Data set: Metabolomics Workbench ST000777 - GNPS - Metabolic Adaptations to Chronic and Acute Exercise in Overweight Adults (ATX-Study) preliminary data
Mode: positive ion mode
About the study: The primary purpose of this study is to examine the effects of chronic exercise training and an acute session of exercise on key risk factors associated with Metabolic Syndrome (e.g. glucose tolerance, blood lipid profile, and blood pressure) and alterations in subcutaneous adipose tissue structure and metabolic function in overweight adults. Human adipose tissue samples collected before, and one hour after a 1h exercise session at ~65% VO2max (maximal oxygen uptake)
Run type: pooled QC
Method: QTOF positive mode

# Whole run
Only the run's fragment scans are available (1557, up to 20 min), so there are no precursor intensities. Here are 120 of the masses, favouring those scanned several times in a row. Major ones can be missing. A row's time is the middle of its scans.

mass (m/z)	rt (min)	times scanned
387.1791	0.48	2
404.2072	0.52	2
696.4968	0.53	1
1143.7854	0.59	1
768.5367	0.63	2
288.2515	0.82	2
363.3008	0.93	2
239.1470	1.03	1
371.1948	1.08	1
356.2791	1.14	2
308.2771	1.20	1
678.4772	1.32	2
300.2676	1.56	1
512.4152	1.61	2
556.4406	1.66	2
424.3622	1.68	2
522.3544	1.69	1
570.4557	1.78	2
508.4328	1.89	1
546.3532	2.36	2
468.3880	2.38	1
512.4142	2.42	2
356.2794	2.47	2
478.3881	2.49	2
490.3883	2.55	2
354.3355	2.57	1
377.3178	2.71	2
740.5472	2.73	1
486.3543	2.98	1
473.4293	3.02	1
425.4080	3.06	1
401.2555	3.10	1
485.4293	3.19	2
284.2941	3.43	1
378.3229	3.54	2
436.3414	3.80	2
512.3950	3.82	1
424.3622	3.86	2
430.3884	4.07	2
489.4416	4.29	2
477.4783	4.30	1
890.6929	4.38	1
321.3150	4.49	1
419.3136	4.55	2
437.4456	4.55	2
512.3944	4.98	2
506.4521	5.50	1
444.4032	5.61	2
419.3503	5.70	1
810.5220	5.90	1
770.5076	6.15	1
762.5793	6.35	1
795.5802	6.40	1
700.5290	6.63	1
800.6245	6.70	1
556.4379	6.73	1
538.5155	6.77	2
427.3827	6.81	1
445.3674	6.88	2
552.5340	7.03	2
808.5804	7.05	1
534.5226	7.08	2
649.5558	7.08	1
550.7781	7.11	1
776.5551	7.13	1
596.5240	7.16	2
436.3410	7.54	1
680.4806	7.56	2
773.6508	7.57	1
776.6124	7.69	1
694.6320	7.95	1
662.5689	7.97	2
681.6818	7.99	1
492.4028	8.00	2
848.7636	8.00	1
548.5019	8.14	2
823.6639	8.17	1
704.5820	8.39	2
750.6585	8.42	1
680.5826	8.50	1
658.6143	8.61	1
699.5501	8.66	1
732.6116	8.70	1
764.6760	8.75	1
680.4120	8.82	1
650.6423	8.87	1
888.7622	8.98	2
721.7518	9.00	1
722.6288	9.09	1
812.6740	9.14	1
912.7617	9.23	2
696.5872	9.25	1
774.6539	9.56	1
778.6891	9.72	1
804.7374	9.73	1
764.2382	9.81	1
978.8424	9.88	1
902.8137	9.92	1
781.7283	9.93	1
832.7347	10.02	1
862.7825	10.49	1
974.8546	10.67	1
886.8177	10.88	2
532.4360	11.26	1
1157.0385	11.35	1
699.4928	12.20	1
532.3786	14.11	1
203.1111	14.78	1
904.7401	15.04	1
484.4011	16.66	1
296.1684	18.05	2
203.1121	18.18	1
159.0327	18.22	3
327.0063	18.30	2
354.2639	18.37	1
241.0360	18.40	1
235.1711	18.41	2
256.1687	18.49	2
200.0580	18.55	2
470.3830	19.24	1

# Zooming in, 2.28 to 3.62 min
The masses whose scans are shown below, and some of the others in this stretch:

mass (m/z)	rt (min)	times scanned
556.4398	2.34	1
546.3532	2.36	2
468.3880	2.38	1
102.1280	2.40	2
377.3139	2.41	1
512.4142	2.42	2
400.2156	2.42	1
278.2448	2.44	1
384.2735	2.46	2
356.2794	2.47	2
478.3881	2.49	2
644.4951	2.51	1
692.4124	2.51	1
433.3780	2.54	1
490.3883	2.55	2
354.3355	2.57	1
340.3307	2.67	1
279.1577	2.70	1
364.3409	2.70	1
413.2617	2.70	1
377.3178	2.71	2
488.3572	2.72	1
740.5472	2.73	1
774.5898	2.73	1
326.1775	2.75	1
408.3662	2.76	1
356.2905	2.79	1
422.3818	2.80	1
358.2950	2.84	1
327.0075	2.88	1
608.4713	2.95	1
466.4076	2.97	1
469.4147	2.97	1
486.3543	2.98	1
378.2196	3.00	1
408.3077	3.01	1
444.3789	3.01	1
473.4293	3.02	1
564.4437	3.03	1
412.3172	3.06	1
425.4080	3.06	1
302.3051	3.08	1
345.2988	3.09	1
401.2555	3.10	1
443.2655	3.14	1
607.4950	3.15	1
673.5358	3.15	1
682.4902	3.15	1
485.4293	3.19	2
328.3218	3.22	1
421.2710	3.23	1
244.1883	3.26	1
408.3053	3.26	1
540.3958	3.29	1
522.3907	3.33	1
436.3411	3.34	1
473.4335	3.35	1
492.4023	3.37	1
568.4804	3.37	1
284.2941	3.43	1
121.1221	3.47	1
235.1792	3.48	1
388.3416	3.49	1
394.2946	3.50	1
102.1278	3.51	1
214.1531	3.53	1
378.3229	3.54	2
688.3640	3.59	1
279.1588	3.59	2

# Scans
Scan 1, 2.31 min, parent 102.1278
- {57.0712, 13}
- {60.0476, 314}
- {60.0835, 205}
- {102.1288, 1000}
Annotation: Ion formula probably C6H16N+.

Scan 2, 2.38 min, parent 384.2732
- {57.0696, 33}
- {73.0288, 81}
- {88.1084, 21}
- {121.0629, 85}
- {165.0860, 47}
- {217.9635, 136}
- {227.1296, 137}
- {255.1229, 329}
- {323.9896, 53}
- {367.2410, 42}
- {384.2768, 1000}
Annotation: The ion is C21H38NO5+. A better scan would help confirm this.

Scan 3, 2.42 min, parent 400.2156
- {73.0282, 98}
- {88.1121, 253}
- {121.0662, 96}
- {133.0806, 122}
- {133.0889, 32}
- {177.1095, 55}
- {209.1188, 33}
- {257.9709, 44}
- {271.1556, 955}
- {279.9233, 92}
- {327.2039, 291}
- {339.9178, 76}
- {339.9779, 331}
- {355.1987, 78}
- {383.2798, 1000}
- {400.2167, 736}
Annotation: By mass alone: 88.1121 C5H14N+, 73.0282 C3H5O2+.

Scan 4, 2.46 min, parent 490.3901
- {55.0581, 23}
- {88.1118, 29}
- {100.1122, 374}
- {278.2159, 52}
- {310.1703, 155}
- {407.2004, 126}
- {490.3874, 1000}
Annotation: Ion formula probably C30H52NO4+. A better scan would help confirm this. Estimated probability 0.80.
Peaks:
88.1118 = C5H14N+
100.1122 = C6H14N+
490.3874 = precursor

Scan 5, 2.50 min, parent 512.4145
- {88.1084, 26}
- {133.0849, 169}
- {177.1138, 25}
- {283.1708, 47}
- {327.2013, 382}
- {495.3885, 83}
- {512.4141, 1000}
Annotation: Ion C26H58NO8+, likely [M+NH4]+ of C26H54O8; structure open. Estimated probability 0.92. Class: Organooxygen compounds. A better scan would help confirm this.
Peaks:
327.2013 = C14H31O8+ loss of C12H27N
495.3885 = C26H55O8+ loss of NH3
512.4141 = precursor
Possible structures for C26H54O8 [M+NH4]+ (probability):
Dodecylheptaglycol, CCCCCCCCCCCCOCCOCCOCCOCCOCCOCCOCCO, p=0.35
not listed, p=0.65

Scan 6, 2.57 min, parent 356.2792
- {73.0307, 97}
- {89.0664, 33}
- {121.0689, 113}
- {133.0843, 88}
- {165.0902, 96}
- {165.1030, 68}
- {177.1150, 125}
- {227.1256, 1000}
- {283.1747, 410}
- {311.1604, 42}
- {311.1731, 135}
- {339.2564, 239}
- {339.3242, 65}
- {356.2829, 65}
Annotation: Ion formula probably C20H38NO4+. A better scan would help confirm this.

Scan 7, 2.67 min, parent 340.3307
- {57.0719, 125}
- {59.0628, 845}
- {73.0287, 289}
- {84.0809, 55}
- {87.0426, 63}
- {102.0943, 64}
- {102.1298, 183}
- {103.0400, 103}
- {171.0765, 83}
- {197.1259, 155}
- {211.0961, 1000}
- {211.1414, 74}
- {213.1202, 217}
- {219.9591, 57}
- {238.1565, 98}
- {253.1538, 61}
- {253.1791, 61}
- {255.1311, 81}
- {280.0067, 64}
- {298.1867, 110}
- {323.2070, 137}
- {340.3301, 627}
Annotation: By mass alone: 84.0809 C5H10N+, 73.0287 C3H5O2+.

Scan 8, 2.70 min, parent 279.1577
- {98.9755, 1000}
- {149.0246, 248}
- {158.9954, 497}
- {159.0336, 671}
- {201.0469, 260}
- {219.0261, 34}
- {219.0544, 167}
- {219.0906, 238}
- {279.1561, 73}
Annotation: Reads as calcium adduct ion (CaC10H27N2O4+). Estimated probability 0.73.

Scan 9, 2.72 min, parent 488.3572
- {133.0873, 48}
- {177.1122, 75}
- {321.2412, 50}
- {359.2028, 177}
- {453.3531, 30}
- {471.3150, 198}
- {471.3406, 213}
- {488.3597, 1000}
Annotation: Ion formula probably C26H50NO7+. A better scan would help confirm this.

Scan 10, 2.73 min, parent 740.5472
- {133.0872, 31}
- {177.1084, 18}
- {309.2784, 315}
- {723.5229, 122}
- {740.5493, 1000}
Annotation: Ion C38H78NO12+, likely [M+NH4]+ of C38H74O12; structure open. Estimated probability 0.91.
Peaks:
309.2784 = C20H37O2+
723.5229 = C38H75O12+ loss of NH3
740.5493 = precursor
Possible structures for C38H74O12 [M+NH4]+ (probability):
CCCCCCCCC=CCCCCCCCC(=O)OCCOCCOCCOCCOCCOCCOCCOCCOCCOCCO (in silico), p=0.22
not listed, p=0.78

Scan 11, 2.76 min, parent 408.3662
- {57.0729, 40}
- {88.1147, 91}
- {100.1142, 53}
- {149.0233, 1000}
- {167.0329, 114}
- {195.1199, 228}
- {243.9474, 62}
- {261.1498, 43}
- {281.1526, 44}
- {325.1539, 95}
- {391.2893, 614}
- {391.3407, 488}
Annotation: The ion is C22H50NO5+. A better scan would help confirm this.

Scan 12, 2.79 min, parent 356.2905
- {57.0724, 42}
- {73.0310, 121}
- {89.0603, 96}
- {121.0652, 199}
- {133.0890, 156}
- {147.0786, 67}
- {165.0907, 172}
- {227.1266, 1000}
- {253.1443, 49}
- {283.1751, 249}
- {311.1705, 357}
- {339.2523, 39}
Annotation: By mass alone: 121.0652 C8H9O+, 89.0603 C4H9O2+.

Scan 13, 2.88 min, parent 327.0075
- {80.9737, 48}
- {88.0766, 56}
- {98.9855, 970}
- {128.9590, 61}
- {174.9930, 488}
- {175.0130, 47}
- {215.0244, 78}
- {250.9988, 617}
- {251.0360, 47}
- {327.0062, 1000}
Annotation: Ion formula probably C9H19Cl3O4P+. A better scan would help confirm this.

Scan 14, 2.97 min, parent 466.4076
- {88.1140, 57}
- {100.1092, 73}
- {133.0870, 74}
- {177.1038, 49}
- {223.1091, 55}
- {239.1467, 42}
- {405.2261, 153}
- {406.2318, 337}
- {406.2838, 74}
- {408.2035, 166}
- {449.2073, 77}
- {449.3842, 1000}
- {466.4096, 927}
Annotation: Ion formula probably C25H56NO6+. A better scan would help confirm this. Estimated probability 0.54.
Peaks:
449.3842 = C25H53O6+ loss of NH3
466.4096 = precursor
Possible structures for C25H52O6 [M+NH4]+ (probability):
CCCCCCCCCCCCCCCOCCOCCOCCOCCOCCO, p=0.20
not listed, p=0.80

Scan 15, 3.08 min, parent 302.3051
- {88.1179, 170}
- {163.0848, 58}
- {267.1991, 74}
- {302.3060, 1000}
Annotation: Ion formula probably C18H40NO2+.

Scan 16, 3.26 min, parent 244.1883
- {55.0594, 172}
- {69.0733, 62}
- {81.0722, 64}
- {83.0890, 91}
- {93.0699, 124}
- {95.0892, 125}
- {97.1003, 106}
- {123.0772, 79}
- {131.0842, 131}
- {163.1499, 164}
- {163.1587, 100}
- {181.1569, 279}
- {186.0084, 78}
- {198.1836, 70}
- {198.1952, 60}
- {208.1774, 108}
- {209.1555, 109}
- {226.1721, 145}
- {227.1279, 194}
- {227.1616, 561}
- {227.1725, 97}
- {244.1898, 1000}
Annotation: Losses from the precursor: CH2O2 to 198.1836.

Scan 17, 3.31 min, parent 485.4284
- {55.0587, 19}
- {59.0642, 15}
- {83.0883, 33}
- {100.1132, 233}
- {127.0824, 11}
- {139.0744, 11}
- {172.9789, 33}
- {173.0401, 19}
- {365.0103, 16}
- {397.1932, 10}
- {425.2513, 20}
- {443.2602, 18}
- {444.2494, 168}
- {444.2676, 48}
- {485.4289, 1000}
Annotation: Ion formula probably C28H57N2O4+. A better scan would help confirm this.

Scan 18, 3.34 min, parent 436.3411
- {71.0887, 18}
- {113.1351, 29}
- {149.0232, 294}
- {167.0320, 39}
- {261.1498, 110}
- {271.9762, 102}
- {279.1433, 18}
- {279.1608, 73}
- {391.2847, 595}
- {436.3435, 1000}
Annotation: Tentatively Diisononyl phthalate, CC(C)CCCCCCOC(=O)c1ccccc1C(=O)OCCCCCCC(C)C or a related isomer (C26H42O4, [M+NH4]+). Estimated probability 0.52. Class: Benzene and substituted derivatives. A better scan would help confirm this.
Peaks:
149.0232 = C8H5O3+
279.1608 = C16H23O4+ loss of C10H23N
391.2847 = C24H39O4+ loss of C2H7N
436.3435 = precursor
Possible structures for C26H42O4 [M+NH4]+ (probability):
Diisononyl phthalate, CC(C)CCCCCCOC(=O)c1ccccc1C(=O)OCCCCCCC(C)C, p=0.37
Dinonyl phthalate, CCCCCCCCCOC(=O)c1ccccc1C(=O)OCCCCCCCCC, p=0.06
Di(2,6-dimethyl-4-heptyl) phthalate, CC(C)CC(CC(C)C)OC(=O)c1ccccc1C(=O)OC(CC(C)C)CC(C)C, p=0.04
Octyl decyl phthalate, CCCCCCCCCCOC(=O)c1ccccc1C(=O)OCCCCCCCC, p=0.04
2-octadecoxycarbonylbenzoic acid, CCCCCCCCCCCCCCCCCCOC(=O)c1ccccc1C(=O)O, p=0.03
not listed, p=0.46

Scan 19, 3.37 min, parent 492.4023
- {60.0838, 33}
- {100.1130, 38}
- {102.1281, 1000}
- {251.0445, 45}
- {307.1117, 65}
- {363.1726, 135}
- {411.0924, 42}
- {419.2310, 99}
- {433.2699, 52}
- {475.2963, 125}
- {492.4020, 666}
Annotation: By mass alone: 102.1281 C6H16N+. Formula candidates: C30H54NO4+, score 0.14.

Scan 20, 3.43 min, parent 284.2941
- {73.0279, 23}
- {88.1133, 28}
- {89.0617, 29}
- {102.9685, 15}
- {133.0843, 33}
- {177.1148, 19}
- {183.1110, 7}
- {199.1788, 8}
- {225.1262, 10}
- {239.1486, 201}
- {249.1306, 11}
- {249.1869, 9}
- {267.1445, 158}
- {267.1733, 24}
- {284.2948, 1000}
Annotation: Ion formula probably C18H38NO+.

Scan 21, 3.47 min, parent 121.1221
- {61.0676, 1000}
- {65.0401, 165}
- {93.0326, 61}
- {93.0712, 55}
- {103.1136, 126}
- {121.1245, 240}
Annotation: Ion formula probably C6H17O2+. Much of the strong signal is not assigned to this ion.

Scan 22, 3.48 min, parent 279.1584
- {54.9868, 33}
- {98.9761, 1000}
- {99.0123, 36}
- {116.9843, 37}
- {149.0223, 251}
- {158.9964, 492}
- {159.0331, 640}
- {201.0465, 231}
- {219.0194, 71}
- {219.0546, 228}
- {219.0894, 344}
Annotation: Reads as calcium adduct ion (CaC10H27N2O4+). Estimated probability 0.73.

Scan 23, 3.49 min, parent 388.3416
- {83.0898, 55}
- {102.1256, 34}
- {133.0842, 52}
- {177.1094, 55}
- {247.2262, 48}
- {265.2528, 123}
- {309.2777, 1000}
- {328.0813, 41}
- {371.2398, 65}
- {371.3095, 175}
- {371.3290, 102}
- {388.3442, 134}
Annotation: Ion C22H46NO4+, likely [M+NH4]+ of C22H42O4; structure open. Estimated probability 0.85. Class: Fatty Acyls. A better scan would help confirm this.
Peaks:
247.2262 = C14H31O3+ loss of C8H15NO
309.2777 = C20H37O2+
388.3442 = precursor
Possible structures for C22H42O4 [M+NH4]+ (probability):
2-(2-hydroxyethoxy)ethyl (Z)-octadec-9-enoate, CCCCCCCCC=CCCCCCCCC(=O)OCCOCCO, p=0.46
not listed, p=0.54

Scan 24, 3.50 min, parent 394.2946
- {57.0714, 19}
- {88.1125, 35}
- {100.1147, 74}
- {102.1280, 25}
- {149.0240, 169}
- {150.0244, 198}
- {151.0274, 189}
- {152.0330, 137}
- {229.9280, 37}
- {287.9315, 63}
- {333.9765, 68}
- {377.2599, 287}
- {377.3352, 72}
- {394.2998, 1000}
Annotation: By mass alone: 102.1280 C6H16N+, 88.1125 C5H14N+.

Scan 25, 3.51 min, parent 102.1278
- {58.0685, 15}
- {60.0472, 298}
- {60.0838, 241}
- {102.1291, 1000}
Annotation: Ion formula probably C6H16N+.

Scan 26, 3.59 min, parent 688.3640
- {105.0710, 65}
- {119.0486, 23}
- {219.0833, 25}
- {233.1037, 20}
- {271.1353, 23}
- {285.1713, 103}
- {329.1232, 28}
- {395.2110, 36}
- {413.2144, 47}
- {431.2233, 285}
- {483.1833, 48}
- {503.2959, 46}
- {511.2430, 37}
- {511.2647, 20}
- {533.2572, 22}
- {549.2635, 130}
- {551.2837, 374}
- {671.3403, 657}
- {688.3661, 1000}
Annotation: Losses from the precursor: NH3 to 671.3403.

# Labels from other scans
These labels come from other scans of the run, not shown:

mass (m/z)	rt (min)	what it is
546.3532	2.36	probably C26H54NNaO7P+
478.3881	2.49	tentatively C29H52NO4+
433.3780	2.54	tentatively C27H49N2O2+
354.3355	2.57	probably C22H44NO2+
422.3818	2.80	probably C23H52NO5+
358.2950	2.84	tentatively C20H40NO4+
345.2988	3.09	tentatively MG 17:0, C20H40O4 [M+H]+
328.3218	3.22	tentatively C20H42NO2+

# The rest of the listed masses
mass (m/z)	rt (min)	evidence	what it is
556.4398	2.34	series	likely a PEG-type polymer or detergent, in a series 44.026 Da apart in neutral mass
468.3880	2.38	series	likely a PEG-type polymer or detergent, in a series 44.026 Da apart in neutral mass
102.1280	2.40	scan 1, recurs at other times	tentatively C6H16N+ (perhaps background, or a peak's tail)
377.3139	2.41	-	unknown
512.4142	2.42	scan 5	probably C26H54O8 [M+NH4]+, in a PEG-type series, so probably a contaminant
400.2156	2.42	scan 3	unknown
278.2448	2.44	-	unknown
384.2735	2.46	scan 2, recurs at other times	probably C21H38NO5+ (perhaps background, or a peak's tail)
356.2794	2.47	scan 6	tentatively C20H38NO4+
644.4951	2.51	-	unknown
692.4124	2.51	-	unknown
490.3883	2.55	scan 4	tentatively C30H52NO4+
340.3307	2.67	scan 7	unknown
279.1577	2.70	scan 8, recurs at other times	probably a calcium adduct ion (perhaps background, or a peak's tail)
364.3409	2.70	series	likely a PEG-type polymer or detergent, in a series 44.026 Da apart in neutral mass
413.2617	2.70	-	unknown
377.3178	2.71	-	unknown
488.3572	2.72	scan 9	tentatively C26H50NO7+
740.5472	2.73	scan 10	probably C38H74O12 [M+NH4]+
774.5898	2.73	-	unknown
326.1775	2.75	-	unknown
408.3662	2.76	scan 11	probably C22H50NO5+, in a PEG-type series, so probably a contaminant
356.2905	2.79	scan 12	unknown
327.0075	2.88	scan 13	tentatively C9H19Cl3O4P+
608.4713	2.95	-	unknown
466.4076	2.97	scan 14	tentatively C25H56NO6+
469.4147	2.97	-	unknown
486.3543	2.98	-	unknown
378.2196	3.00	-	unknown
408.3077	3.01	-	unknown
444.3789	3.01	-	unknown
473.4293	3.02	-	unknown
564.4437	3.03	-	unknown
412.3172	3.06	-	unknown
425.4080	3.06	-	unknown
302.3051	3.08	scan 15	tentatively C18H40NO2+
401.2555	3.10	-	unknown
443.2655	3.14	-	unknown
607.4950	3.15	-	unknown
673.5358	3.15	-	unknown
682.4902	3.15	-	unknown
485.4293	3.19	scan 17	tentatively C28H57N2O4+
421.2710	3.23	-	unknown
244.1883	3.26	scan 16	unknown
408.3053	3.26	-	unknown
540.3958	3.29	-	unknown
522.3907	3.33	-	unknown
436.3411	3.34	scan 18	tentatively Diisononyl phthalate or an isomer, C26H42O4 [M+NH4]+, usually a lab contaminant
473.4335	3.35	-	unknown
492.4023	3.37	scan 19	unknown
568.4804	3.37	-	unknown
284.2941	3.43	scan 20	tentatively C18H38NO+
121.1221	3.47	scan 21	tentatively C6H17O2+ (the spectrum may be mixed)
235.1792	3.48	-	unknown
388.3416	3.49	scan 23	probably C22H42O4 [M+NH4]+
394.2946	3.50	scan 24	unknown
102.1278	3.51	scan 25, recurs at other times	tentatively C6H16N+ (perhaps background, or a peak's tail)
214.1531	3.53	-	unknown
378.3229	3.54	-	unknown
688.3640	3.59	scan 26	unknown
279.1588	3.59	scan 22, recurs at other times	probably a calcium adduct ion (perhaps background, or a peak's tail)